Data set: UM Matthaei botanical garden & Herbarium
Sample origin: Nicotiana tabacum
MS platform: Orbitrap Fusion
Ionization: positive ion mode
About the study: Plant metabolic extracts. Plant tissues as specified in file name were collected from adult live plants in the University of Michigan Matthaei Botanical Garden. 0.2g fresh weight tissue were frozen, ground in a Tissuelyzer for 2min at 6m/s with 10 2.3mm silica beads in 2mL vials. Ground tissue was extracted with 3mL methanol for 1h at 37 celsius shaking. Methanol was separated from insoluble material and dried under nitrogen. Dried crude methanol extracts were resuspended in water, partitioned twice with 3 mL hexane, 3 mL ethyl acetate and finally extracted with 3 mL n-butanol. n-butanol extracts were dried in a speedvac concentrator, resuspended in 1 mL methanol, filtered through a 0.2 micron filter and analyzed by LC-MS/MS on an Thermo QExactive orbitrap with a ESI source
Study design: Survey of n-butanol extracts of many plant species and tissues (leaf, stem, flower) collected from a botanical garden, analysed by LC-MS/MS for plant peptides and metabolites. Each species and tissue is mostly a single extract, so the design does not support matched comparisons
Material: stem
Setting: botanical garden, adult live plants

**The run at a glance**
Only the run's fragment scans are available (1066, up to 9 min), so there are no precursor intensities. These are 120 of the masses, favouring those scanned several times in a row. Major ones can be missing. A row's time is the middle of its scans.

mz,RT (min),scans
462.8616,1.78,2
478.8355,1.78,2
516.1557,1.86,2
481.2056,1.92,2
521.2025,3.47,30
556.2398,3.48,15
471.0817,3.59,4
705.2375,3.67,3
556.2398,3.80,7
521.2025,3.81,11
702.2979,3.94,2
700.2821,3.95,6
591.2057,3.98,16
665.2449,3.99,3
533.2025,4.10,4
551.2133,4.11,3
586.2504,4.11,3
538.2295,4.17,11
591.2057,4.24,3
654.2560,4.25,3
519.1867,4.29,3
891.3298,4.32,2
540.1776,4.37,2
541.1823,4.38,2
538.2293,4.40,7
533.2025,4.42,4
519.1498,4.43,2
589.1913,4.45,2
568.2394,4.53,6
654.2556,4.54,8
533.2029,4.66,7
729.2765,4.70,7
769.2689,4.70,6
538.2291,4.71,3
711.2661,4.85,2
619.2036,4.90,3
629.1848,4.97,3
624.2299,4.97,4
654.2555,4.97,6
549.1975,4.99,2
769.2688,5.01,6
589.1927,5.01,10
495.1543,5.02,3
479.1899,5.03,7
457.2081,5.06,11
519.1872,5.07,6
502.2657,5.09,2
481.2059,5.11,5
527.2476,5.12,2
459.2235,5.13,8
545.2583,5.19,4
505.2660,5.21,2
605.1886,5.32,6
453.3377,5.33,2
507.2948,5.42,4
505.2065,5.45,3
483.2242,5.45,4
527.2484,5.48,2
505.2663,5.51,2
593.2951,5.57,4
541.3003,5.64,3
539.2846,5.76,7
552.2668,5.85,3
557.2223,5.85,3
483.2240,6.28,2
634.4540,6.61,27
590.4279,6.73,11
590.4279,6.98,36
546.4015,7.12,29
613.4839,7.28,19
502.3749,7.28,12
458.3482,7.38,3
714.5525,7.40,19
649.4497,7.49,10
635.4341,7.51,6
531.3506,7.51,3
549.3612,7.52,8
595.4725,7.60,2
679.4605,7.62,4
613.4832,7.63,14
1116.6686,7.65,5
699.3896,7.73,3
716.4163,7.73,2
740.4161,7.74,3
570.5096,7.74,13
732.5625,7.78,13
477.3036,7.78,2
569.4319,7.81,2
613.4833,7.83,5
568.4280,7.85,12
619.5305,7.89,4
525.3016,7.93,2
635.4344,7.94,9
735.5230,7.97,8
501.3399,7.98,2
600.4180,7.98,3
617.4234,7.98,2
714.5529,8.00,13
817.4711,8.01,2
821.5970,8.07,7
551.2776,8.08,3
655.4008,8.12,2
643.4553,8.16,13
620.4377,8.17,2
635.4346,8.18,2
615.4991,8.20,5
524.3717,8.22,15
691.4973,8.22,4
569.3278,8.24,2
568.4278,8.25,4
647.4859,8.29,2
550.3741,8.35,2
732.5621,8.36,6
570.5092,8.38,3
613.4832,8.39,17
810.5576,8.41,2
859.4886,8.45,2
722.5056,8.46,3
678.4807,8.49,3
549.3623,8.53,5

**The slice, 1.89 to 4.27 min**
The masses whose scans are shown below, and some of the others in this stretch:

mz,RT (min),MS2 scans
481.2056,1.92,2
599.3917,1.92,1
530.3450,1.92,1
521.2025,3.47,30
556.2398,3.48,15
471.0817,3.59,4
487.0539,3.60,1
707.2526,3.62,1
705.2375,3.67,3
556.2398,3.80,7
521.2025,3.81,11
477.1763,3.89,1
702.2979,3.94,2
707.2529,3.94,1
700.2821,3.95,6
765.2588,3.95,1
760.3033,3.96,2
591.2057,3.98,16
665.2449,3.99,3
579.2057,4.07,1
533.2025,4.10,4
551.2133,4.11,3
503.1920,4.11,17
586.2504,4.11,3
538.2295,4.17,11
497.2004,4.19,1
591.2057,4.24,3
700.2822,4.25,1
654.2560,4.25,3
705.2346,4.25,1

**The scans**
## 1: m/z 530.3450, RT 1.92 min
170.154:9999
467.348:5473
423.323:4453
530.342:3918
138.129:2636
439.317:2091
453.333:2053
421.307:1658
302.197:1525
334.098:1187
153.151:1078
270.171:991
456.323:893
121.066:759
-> By mass alone: 138.129 C9H16N+, 121.066 C8H9O+. Tentative formulas, best first: C24H53NO9P+ 0.20. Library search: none.

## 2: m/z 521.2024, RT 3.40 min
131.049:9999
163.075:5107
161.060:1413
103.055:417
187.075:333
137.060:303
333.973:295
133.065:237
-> Composition C26H33O11+; not identified further. Confidence 1.00.
Assigned peaks:
163.075 C10H11O2+
161.060 C10H9O2+
131.049 C9H7O+
103.055 C8H7+

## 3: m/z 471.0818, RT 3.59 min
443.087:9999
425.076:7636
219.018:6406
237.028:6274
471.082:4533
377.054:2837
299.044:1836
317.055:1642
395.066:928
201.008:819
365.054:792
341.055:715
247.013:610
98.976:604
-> Neutral losses: CO to 443.087, CH2O2 to 425.076. No confident formula. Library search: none.

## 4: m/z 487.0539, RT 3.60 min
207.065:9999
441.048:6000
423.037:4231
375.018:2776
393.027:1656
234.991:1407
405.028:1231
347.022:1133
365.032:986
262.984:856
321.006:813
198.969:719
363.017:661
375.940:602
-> Precursor ion composition C19H19O13S+; no structure assigned.
Assigned peaks:
441.048 C18H17O11S+ (CH2O2 lost)
423.037 C18H15O10S+ (CH2O2 + H2O lost)
405.028 C18H13O9S+
393.027 C17H13O9S+ (C2H6O4 lost)
375.018 C17H11O8S+
365.032 C16H13O8S+ (C3H6O5 lost)
363.017 C16H11O8S+ (C3H8O5 lost)
347.022 C16H11O7S+ (C3H8O6 lost)
321.006 C14H9O7S+ (C5H10O6 lost)
234.991 C7H7O7S+
207.065 C11H11O4+

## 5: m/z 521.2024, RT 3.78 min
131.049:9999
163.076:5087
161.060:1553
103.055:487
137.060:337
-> Composition C26H33O11+; not identified further. Confidence 1.00.
Assigned peaks:
163.076 C10H11O2+
161.060 C10H9O2+
131.049 C9H7O+
103.055 C8H7+

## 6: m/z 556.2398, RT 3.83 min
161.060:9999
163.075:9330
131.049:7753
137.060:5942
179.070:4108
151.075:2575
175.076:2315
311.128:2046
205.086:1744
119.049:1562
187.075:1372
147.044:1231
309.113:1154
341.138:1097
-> Tentatively COc1cc(C(OC2OC(CO)C(O)C(O)C2O)C(CO)Oc2ccc(C=CCO)cc2OC)ccc1O or a related isomer (C26H34O12, [M+NH4]+). Confidence 0.53.
Assigned peaks:
205.086 C12H13O3+
187.075 C12H11O2+
179.070 C10H11O3+
175.076 C11H11O2+
163.075 C10H11O2+
161.060 C10H9O2+
151.075 C9H11O2+
147.044 C9H7O2+
137.060 C8H9O2+
131.049 C9H7O+
119.049 C8H7O+

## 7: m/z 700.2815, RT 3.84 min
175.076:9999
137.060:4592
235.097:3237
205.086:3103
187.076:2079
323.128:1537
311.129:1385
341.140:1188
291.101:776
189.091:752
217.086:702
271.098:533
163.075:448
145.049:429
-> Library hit: Pinoresinol diglucoside; C32H42O16; [M+NH4]+; COc1cc(C2OCC3C(c4ccc(OC5OC(CO)C(O)C(O)C5O)c(OC)c4)OCC23)ccc1OC1OC(CO)C(O)C(O)C1O. A positional isomer or stereoisomer could give the same spectrum. Class: Lignan glycosides.
Assigned peaks:
341.140 C20H21O5+
323.128 C20H19O4+
311.129 C19H19O4+
291.101 C19H15O3+
271.098 C16H15O4+
235.097 C13H15O4+
217.086 C13H13O3+
205.086 C12H13O3+
189.091 C12H13O2+
187.076 C12H11O2+
175.076 C11H11O2+
137.060 C8H9O2+

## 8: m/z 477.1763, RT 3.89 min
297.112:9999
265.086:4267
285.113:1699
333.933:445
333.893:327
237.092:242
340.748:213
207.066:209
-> Composition C24H29O10+; not identified further. Confidence 0.96.
Assigned peaks:
297.112 C18H17O4+ (C6H12O6 lost)
285.113 C17H17O4+ (C7H12O6 lost)
265.086 C17H13O3+

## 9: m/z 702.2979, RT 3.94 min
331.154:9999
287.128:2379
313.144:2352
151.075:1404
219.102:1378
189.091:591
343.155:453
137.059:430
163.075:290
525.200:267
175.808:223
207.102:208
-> Ion C32H48NO16+, likely [M+NH4]+ of C32H44O16; structure open. Confidence 0.99. Class: 2-arylbenzofuran flavonoids.
Assigned peaks:
343.155 C20H23O5+
331.154 C19H23O5+
313.144 C19H21O4+
287.128 C17H19O4+
219.102 C13H15O3+
189.091 C12H13O2+
151.075 C9H11O2+
137.059 C8H9O2+

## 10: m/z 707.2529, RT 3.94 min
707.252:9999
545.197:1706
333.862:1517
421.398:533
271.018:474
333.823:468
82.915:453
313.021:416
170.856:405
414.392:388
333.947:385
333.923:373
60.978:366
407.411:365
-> Elutes with scan 9, and the two masses fit one molecule, C32H44O16, as [M+NH4]+ there and [M+Na]+ here. That would make the ion C32H44NaO16+.

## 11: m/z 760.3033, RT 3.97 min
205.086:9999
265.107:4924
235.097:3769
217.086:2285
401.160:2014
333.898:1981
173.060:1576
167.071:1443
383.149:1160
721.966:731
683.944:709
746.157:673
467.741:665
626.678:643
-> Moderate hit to Eleutheroside E, COc1cc(C2OCC3C(c4cc(OC)c(OC5OC(CO)C(O)C(O)C5O)c(OC)c4)OCC23)cc(OC)c1OC1OC(CO)C(O)C(O)C1O; C34H46O18 as [M+NH4]+. The formula is firmer than the structure. Class: Lignans, neolignans and related compounds > Lignan glycosides.
Assigned peaks:
401.160 C22H25O7+
383.149 C22H23O6+
265.107 C14H17O5+
235.097 C13H15O4+
217.086 C13H13O3+
205.086 C12H13O3+
173.060 C11H9O2+
167.071 C9H11O3+

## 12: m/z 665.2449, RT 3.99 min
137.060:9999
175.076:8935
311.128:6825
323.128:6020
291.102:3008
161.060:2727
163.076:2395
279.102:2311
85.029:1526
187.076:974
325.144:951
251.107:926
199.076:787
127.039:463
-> Comes out with scan 7, and the two masses fit one molecule, C32H42O16, as [M+NH4]+ there and [M+H-H2O]+ here. So this ion is probably C32H41O15+.
Assigned peaks:
325.144 C20H21O4+
323.128 C20H19O4+
311.128 C19H19O4+
291.102 C19H15O3+
279.102 C18H15O3+
251.107 C17H15O2+
199.076 C13H11O2+
187.076 C12H11O2+
175.076 C11H11O2+
163.076 C10H11O2+
161.060 C10H9O2+
137.060 C8H9O2+
127.039 C6H7O3+
85.029 C4H5O2+

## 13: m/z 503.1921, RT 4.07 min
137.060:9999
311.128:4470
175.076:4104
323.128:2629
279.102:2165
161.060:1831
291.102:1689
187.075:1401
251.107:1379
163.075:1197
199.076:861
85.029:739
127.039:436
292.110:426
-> Composition C26H31O10+; not identified further. Confidence 1.00.
Assigned peaks:
323.128 C20H19O4+ (C6H12O6 lost)
311.128 C19H19O4+ (C7H12O6 lost)
291.102 C19H15O3+
279.102 C18H15O3+
251.107 C17H15O2+
199.076 C13H11O2+
187.075 C12H11O2+
175.076 C11H11O2+
163.075 C10H11O2+
161.060 C10H9O2+
137.060 C8H9O2+
127.039 C6H7O3+
85.029 C4H5O2+

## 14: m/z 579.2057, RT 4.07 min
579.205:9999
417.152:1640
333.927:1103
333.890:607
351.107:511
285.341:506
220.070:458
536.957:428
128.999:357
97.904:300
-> Composition C26H36NaO13+; not identified further. This scan alone may not settle the call.

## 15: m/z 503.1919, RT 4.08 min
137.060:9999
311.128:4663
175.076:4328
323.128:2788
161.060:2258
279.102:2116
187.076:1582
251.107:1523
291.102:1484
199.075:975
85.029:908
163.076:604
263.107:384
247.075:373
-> Composition C26H31O10+; not identified further. Confidence 1.00.
Assigned peaks:
323.128 C20H19O4+ (C6H12O6 lost)
311.128 C19H19O4+ (C7H12O6 lost)
291.102 C19H15O3+
279.102 C18H15O3+
251.107 C17H15O2+
199.075 C13H11O2+
187.076 C12H11O2+
175.076 C11H11O2+
163.076 C10H11O2+
161.060 C10H9O2+
137.060 C8H9O2+
85.029 C4H5O2+

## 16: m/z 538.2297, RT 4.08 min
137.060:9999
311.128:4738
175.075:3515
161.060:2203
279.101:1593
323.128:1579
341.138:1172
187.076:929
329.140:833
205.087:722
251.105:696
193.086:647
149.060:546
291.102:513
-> [M+NH4]+ of C26H32O11. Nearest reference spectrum Dehydrodiconiferyl alcohol 4-O-beta-D-glucopyranoside, COc1cc(C2Oc3c(OC)cc(C=CCO)cc3C2CO)ccc1OC1OC(CO)C(O)C(O)C1O; the fit is partial, so an isomer is as likely. Compound class: 2-arylbenzofuran flavonoids.
Assigned peaks:
341.138 C20H21O5+ (C6H15NO6 lost)
329.140 C19H21O5+
311.128 C19H19O4+
291.102 C19H15O3+
279.101 C18H15O3+
205.087 C12H13O3+
193.086 C11H13O3+
187.076 C12H11O2+
175.075 C11H11O2+
161.060 C10H9O2+
149.060 C9H9O2+
137.060 C8H9O2+

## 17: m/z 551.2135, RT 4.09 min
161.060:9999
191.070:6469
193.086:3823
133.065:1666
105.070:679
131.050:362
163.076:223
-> Composition C27H35O12+; not identified further. Confidence 1.00.
Assigned peaks:
193.086 C11H13O3+
191.070 C11H11O3+
161.060 C10H9O2+
133.065 C9H9O+
105.070 C8H9+

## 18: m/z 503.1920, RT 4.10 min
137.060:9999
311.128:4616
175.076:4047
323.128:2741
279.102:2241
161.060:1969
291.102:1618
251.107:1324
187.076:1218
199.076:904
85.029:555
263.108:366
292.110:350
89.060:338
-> Composition C26H31O10+; not identified further. Confidence 1.00.
Assigned peaks:
323.128 C20H19O4+ (C6H12O6 lost)
311.128 C19H19O4+ (C7H12O6 lost)
291.102 C19H15O3+
279.102 C18H15O3+
251.107 C17H15O2+
199.076 C13H11O2+
187.076 C12H11O2+
175.076 C11H11O2+
161.060 C10H9O2+
137.060 C8H9O2+
85.029 C4H5O2+

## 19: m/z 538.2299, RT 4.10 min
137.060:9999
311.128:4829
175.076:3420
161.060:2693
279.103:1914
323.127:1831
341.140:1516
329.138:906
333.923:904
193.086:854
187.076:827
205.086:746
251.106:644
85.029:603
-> Tentative: Dehydrodiconiferyl alcohol 4-O-beta-D-glucopyranoside (C26H32O11, [M+NH4]+), COc1cc(C2Oc3c(OC)cc(C=CCO)cc3C2CO)ccc1OC1OC(CO)C(O)C(O)C1O, or a close isomer. (2-arylbenzofuran flavonoids).
Assigned peaks:
341.140 C20H21O5+ (C6H15NO6 lost)
329.138 C19H21O5+
311.128 C19H19O4+
279.103 C18H15O3+
251.106 C17H15O2+
205.086 C12H13O3+
193.086 C11H13O3+
187.076 C12H11O2+
175.076 C11H11O2+
161.060 C10H9O2+
137.060 C8H9O2+
85.029 C4H5O2+

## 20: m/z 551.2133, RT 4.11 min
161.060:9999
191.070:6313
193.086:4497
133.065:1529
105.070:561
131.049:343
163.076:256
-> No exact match. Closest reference: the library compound, COc1ccc(C(OC2OC(CO)C(O)C(O)C2O)C(CO)Oc2ccc(C=CCO)cc2OC)cc1O ([M+H-H2O]+ 521.2017), shifted by +30.0106 (+CH2O). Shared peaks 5, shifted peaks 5. That gives C27H35O12+. The link is tentative.
Assigned peaks:
193.086 C11H13O3+
191.070 C11H11O3+
163.076 C10H11O2+
161.060 C10H9O2+
133.065 C9H9O+
131.049 C9H7O+
105.070 C8H9+

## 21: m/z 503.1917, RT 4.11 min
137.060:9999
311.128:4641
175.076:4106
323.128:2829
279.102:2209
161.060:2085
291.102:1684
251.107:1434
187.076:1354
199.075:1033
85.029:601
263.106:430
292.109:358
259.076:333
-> Composition C26H31O10+; not identified further. Confidence 1.00.
Assigned peaks:
323.128 C20H19O4+ (C6H12O6 lost)
311.128 C19H19O4+ (C7H12O6 lost)
291.102 C19H15O3+
279.102 C18H15O3+
263.106 C18H15O2+
251.107 C17H15O2+
199.075 C13H11O2+
187.076 C12H11O2+
175.076 C11H11O2+
161.060 C10H9O2+
137.060 C8H9O2+
85.029 C4H5O2+

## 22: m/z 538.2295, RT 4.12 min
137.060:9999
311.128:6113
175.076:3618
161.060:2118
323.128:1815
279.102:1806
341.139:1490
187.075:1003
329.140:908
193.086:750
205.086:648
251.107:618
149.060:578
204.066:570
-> Formula C26H32O11, ion [M+NH4]+. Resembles Dehydrodiconiferyl alcohol 4-O-beta-D-glucopyranoside (COc1cc(C2Oc3c(OC)cc(C=CCO)cc3C2CO)ccc1OC1OC(CO)C(O)C(O)C1O) but not peak for peak; possibly an isomer. (Phenylpropanoids and polyketides > 2-arylbenzofuran flavonoids).
Assigned peaks:
341.139 C20H21O5+ (C6H15NO6 lost)
329.140 C19H21O5+
311.128 C19H19O4+
279.102 C18H15O3+
251.107 C17H15O2+
205.086 C12H13O3+
193.086 C11H13O3+
187.075 C12H11O2+
175.076 C11H11O2+
161.060 C10H9O2+
149.060 C9H9O2+
137.060 C8H9O2+

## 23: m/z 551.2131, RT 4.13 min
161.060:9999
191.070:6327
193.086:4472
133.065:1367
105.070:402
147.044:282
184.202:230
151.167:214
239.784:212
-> Composition C27H35O12+; not identified further. Confidence 1.00.
Assigned peaks:
193.086 C11H13O3+
191.070 C11H11O3+
161.060 C10H9O2+
133.065 C9H9O+
105.070 C8H9+

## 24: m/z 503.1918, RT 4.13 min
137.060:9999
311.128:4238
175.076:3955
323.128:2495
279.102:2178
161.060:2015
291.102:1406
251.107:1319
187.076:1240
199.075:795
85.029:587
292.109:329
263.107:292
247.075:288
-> Composition C26H31O10+; not identified further. Confidence 1.00.
Assigned peaks:
323.128 C20H19O4+ (C6H12O6 lost)
311.128 C19H19O4+ (C7H12O6 lost)
291.102 C19H15O3+
279.102 C18H15O3+
251.107 C17H15O2+
199.075 C13H11O2+
187.076 C12H11O2+
175.076 C11H11O2+
161.060 C10H9O2+
137.060 C8H9O2+
85.029 C4H5O2+

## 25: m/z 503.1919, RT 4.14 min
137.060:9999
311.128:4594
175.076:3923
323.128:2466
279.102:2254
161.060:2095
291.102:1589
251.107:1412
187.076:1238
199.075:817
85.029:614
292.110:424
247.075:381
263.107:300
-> Composition C26H31O10+; not identified further. Confidence 1.00.
Assigned peaks:
323.128 C20H19O4+ (C6H12O6 lost)
311.128 C19H19O4+ (C7H12O6 lost)
291.102 C19H15O3+
279.102 C18H15O3+
251.107 C17H15O2+
199.075 C13H11O2+
187.076 C12H11O2+
175.076 C11H11O2+
161.060 C10H9O2+
137.060 C8H9O2+
85.029 C4H5O2+

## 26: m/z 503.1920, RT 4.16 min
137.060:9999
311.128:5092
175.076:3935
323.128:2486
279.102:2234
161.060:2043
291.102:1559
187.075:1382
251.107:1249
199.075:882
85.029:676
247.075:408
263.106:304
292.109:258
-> Composition C26H31O10+; not identified further. Confidence 1.00.
Assigned peaks:
323.128 C20H19O4+ (C6H12O6 lost)
311.128 C19H19O4+ (C7H12O6 lost)
291.102 C19H15O3+
279.102 C18H15O3+
251.107 C17H15O2+
247.075 C17H11O2+
199.075 C13H11O2+
187.075 C12H11O2+
175.076 C11H11O2+
161.060 C10H9O2+
137.060 C8H9O2+
85.029 C4H5O2+

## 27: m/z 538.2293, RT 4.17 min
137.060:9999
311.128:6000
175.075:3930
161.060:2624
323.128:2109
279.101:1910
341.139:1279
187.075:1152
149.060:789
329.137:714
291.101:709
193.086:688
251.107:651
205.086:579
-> Tentative: Dehydrodiconiferyl alcohol 4-O-beta-D-glucopyranoside (C26H32O11, [M+NH4]+), COc1cc(C2Oc3c(OC)cc(C=CCO)cc3C2CO)ccc1OC1OC(CO)C(O)C(O)C1O, or a close isomer. (Phenylpropanoids and polyketides / 2-arylbenzofuran flavonoids).
Assigned peaks:
341.139 C20H21O5+ (C6H15NO6 lost)
311.128 C19H19O4+
291.101 C19H15O3+
279.101 C18H15O3+
251.107 C17H15O2+
205.086 C12H13O3+
193.086 C11H13O3+
187.075 C12H11O2+
175.075 C11H11O2+
161.060 C10H9O2+
149.060 C9H9O2+
137.060 C8H9O2+

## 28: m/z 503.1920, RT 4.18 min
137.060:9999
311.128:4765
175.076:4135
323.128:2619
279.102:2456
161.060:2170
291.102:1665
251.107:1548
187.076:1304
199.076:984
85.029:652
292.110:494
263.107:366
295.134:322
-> Composition C26H31O10+; not identified further. Confidence 1.00.
Assigned peaks:
323.128 C20H19O4+ (C6H12O6 lost)
311.128 C19H19O4+ (C7H12O6 lost)
291.102 C19H15O3+
279.102 C18H15O3+
251.107 C17H15O2+
199.076 C13H11O2+
187.076 C12H11O2+
175.076 C11H11O2+
161.060 C10H9O2+
137.060 C8H9O2+
85.029 C4H5O2+

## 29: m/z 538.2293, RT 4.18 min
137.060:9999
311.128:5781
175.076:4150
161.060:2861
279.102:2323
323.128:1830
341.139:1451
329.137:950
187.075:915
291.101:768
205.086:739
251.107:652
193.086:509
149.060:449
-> C26H32O11, [M+NH4]+: Dehydrodiconiferyl alcohol 4-O-beta-D-glucopyranoside or an isomer (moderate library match). COc1cc(C2Oc3c(OC)cc(C=CCO)cc3C2CO)ccc1OC1OC(CO)C(O)C(O)C1O. Class: 2-arylbenzofuran flavonoids.
Assigned peaks:
341.139 C20H21O5+ (C6H15NO6 lost)
311.128 C19H19O4+
291.101 C19H15O3+
279.102 C18H15O3+
251.107 C17H15O2+
205.086 C12H13O3+
193.086 C11H13O3+
187.075 C12H11O2+
175.076 C11H11O2+
161.060 C10H9O2+
149.060 C9H9O2+
137.060 C8H9O2+

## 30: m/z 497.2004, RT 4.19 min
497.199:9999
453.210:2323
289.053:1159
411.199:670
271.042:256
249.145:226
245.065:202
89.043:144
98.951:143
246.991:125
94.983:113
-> Ion C22H34NaO11+, likely [M+Na]+ of C22H34O11; structure open. Confidence 0.94.
Assigned peaks:
497.199 C22H34NaO11+ (precursor)
453.210 C21H34NaO9+ (CO2 lost)
411.199 C19H32NaO8+ (C3H2O3 lost)
289.053 C9H14NaO9+
271.042 C9H12NaO8+
245.065 C8H14NaO7+

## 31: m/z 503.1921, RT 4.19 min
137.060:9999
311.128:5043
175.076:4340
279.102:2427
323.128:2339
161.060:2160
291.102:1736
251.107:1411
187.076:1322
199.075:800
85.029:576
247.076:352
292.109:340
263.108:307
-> Composition C26H31O10+; not identified further. Confidence 1.00.
Assigned peaks:
323.128 C20H19O4+ (C6H12O6 lost)
311.128 C19H19O4+ (C7H12O6 lost)
291.102 C19H15O3+
279.102 C18H15O3+
251.107 C17H15O2+
199.075 C13H11O2+
187.076 C12H11O2+
175.076 C11H11O2+
161.060 C10H9O2+
137.060 C8H9O2+
85.029 C4H5O2+

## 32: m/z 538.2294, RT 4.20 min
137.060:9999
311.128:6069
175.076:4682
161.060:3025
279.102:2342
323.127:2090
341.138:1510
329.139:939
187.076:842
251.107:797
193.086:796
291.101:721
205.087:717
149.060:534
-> Formula C26H32O11, ion [M+NH4]+. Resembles Dehydrodiconiferyl alcohol 4-O-beta-D-glucopyranoside (COc1cc(C2Oc3c(OC)cc(C=CCO)cc3C2CO)ccc1OC1OC(CO)C(O)C(O)C1O) but not peak for peak; possibly an isomer. Belongs to Phenylpropanoids and polyketides / 2-arylbenzofuran flavonoids.
Assigned peaks:
341.138 C20H21O5+ (C6H15NO6 lost)
329.139 C19H21O5+
311.128 C19H19O4+
291.101 C19H15O3+
279.102 C18H15O3+
251.107 C17H15O2+
205.087 C12H13O3+
193.086 C11H13O3+
187.076 C12H11O2+
175.076 C11H11O2+
161.060 C10H9O2+
149.060 C9H9O2+
137.060 C8H9O2+

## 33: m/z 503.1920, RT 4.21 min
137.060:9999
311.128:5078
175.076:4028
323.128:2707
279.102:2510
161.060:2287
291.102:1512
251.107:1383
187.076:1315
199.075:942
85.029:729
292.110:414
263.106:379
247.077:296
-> Composition C26H31O10+; not identified further. Confidence 1.00.
Assigned peaks:
323.128 C20H19O4+ (C6H12O6 lost)
311.128 C19H19O4+ (C7H12O6 lost)
291.102 C19H15O3+
279.102 C18H15O3+
251.107 C17H15O2+
199.075 C13H11O2+
187.076 C12H11O2+
175.076 C11H11O2+
161.060 C10H9O2+
137.060 C8H9O2+
85.029 C4H5O2+

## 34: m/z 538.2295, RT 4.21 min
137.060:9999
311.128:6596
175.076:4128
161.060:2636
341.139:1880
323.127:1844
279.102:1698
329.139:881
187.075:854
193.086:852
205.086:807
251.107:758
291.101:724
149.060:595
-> Tentative: Dehydrodiconiferyl alcohol 4-O-beta-D-glucopyranoside (C26H32O11, [M+NH4]+), COc1cc(C2Oc3c(OC)cc(C=CCO)cc3C2CO)ccc1OC1OC(CO)C(O)C(O)C1O, or a close isomer. Belongs to 2-arylbenzofuran flavonoids.
Assigned peaks:
341.139 C20H21O5+ (C6H15NO6 lost)
329.139 C19H21O5+
311.128 C19H19O4+
291.101 C19H15O3+
279.102 C18H15O3+
251.107 C17H15O2+
205.086 C12H13O3+
193.086 C11H13O3+
187.075 C12H11O2+
175.076 C11H11O2+
161.060 C10H9O2+
149.060 C9H9O2+
137.060 C8H9O2+

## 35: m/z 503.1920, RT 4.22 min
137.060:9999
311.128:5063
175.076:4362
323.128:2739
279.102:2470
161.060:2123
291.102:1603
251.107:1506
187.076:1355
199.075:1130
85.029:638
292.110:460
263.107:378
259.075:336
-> Composition C26H31O10+; not identified further. Confidence 1.00.
Assigned peaks:
323.128 C20H19O4+ (C6H12O6 lost)
311.128 C19H19O4+ (C7H12O6 lost)
291.102 C19H15O3+
279.102 C18H15O3+
251.107 C17H15O2+
199.075 C13H11O2+
187.076 C12H11O2+
175.076 C11H11O2+
161.060 C10H9O2+
137.060 C8H9O2+
85.029 C4H5O2+

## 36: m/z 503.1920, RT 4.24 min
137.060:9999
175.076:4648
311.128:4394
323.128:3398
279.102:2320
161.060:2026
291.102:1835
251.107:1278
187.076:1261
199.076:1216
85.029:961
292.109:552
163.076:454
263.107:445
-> Composition C26H31O10+; not identified further. Confidence 1.00.
Assigned peaks:
323.128 C20H19O4+ (C6H12O6 lost)
311.128 C19H19O4+ (C7H12O6 lost)
291.102 C19H15O3+
279.102 C18H15O3+
263.107 C18H15O2+
251.107 C17H15O2+
199.076 C13H11O2+
187.076 C12H11O2+
175.076 C11H11O2+
163.076 C10H11O2+
161.060 C10H9O2+
137.060 C8H9O2+
85.029 C4H5O2+

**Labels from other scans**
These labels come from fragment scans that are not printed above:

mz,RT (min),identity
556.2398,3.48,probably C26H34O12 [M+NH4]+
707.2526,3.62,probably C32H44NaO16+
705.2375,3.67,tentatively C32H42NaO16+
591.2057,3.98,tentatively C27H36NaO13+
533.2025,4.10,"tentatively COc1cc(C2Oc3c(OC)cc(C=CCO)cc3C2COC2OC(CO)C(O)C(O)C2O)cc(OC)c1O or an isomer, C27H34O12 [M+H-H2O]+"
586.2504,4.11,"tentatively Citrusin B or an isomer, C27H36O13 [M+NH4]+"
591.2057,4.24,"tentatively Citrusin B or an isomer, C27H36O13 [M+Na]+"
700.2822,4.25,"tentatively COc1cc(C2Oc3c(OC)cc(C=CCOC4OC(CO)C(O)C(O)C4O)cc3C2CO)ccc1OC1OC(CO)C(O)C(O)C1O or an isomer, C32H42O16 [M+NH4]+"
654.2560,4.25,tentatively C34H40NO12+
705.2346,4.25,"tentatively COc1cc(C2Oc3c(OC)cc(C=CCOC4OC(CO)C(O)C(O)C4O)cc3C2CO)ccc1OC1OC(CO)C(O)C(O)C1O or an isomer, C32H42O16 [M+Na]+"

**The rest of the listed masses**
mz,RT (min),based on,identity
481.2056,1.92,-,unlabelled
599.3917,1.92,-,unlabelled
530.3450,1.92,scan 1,unlabelled
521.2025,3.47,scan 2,C26H33O11+
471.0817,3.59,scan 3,unlabelled
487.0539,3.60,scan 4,C19H19O13S+
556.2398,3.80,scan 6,"tentatively COc1cc(C(OC2OC(CO)C(O)C(O)C2O)C(CO)Oc2ccc(C=CCO)cc2OC)ccc1O or an isomer, C26H34O12 [M+NH4]+"
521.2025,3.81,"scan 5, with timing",probably [M+H-H2O]+ of the molecule that gives 556.2398 (C26H34O12)
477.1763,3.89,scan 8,C24H29O10+
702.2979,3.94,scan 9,probably C32H44O16 [M+NH4]+
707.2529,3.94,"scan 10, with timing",probably [M+Na]+ of the molecule that gives 702.2979 (C32H44O16)
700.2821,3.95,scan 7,"putatively Pinoresinol diglucoside or an isomer, C32H42O16 [M+NH4]+"
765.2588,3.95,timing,probably [M+Na]+ of the molecule that gives 760.3033 (tentatively Eleutheroside E or an isomer)
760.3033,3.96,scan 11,"tentatively Eleutheroside E or an isomer, C34H46O18 [M+NH4]+"
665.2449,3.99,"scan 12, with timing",probably [M+H-H2O]+ of the molecule that gives 700.2821 (putatively Pinoresinol diglucoside or an isomer)
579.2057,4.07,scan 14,probably C26H36NaO13+
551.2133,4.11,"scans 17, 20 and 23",C27H35O12+
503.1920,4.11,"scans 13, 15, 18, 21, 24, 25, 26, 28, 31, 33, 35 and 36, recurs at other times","C26H31O10+ (perhaps background, or a peak's tail)"
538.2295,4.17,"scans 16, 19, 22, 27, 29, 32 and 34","tentatively Dehydrodiconiferyl alcohol 4-O-beta-D-glucopyranoside or an isomer, C26H32O11 [M+NH4]+"
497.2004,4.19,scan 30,probably C22H34O11 [M+Na]+

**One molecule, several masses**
- At 3.80 min, 2 masses probably come from one molecule, tentatively COc1cc(C(OC2OC(CO)C(O)C(O)C2O)C(CO)Oc2ccc(C=CCO)cc2OC)ccc1O or an isomer (C26H34O12): 556.2398 [M+NH4]+ and 521.2025 [M+H-H2O]+.
- At 3.94 min, 2 masses probably come from one molecule, C32H44O16: 702.2979 [M+NH4]+ and 707.2529 [M+Na]+.
- At 3.95 min, 2 masses probably come from one molecule, putatively Pinoresinol diglucoside or an isomer (C32H42O16): 700.2821 [M+NH4]+ and 665.2449 [M+H-H2O]+.
- At 3.96 min, 2 masses probably come from one molecule, tentatively Eleutheroside E or an isomer (C34H46O18): 760.3033 [M+NH4]+ and 765.2588 [M+Na]+.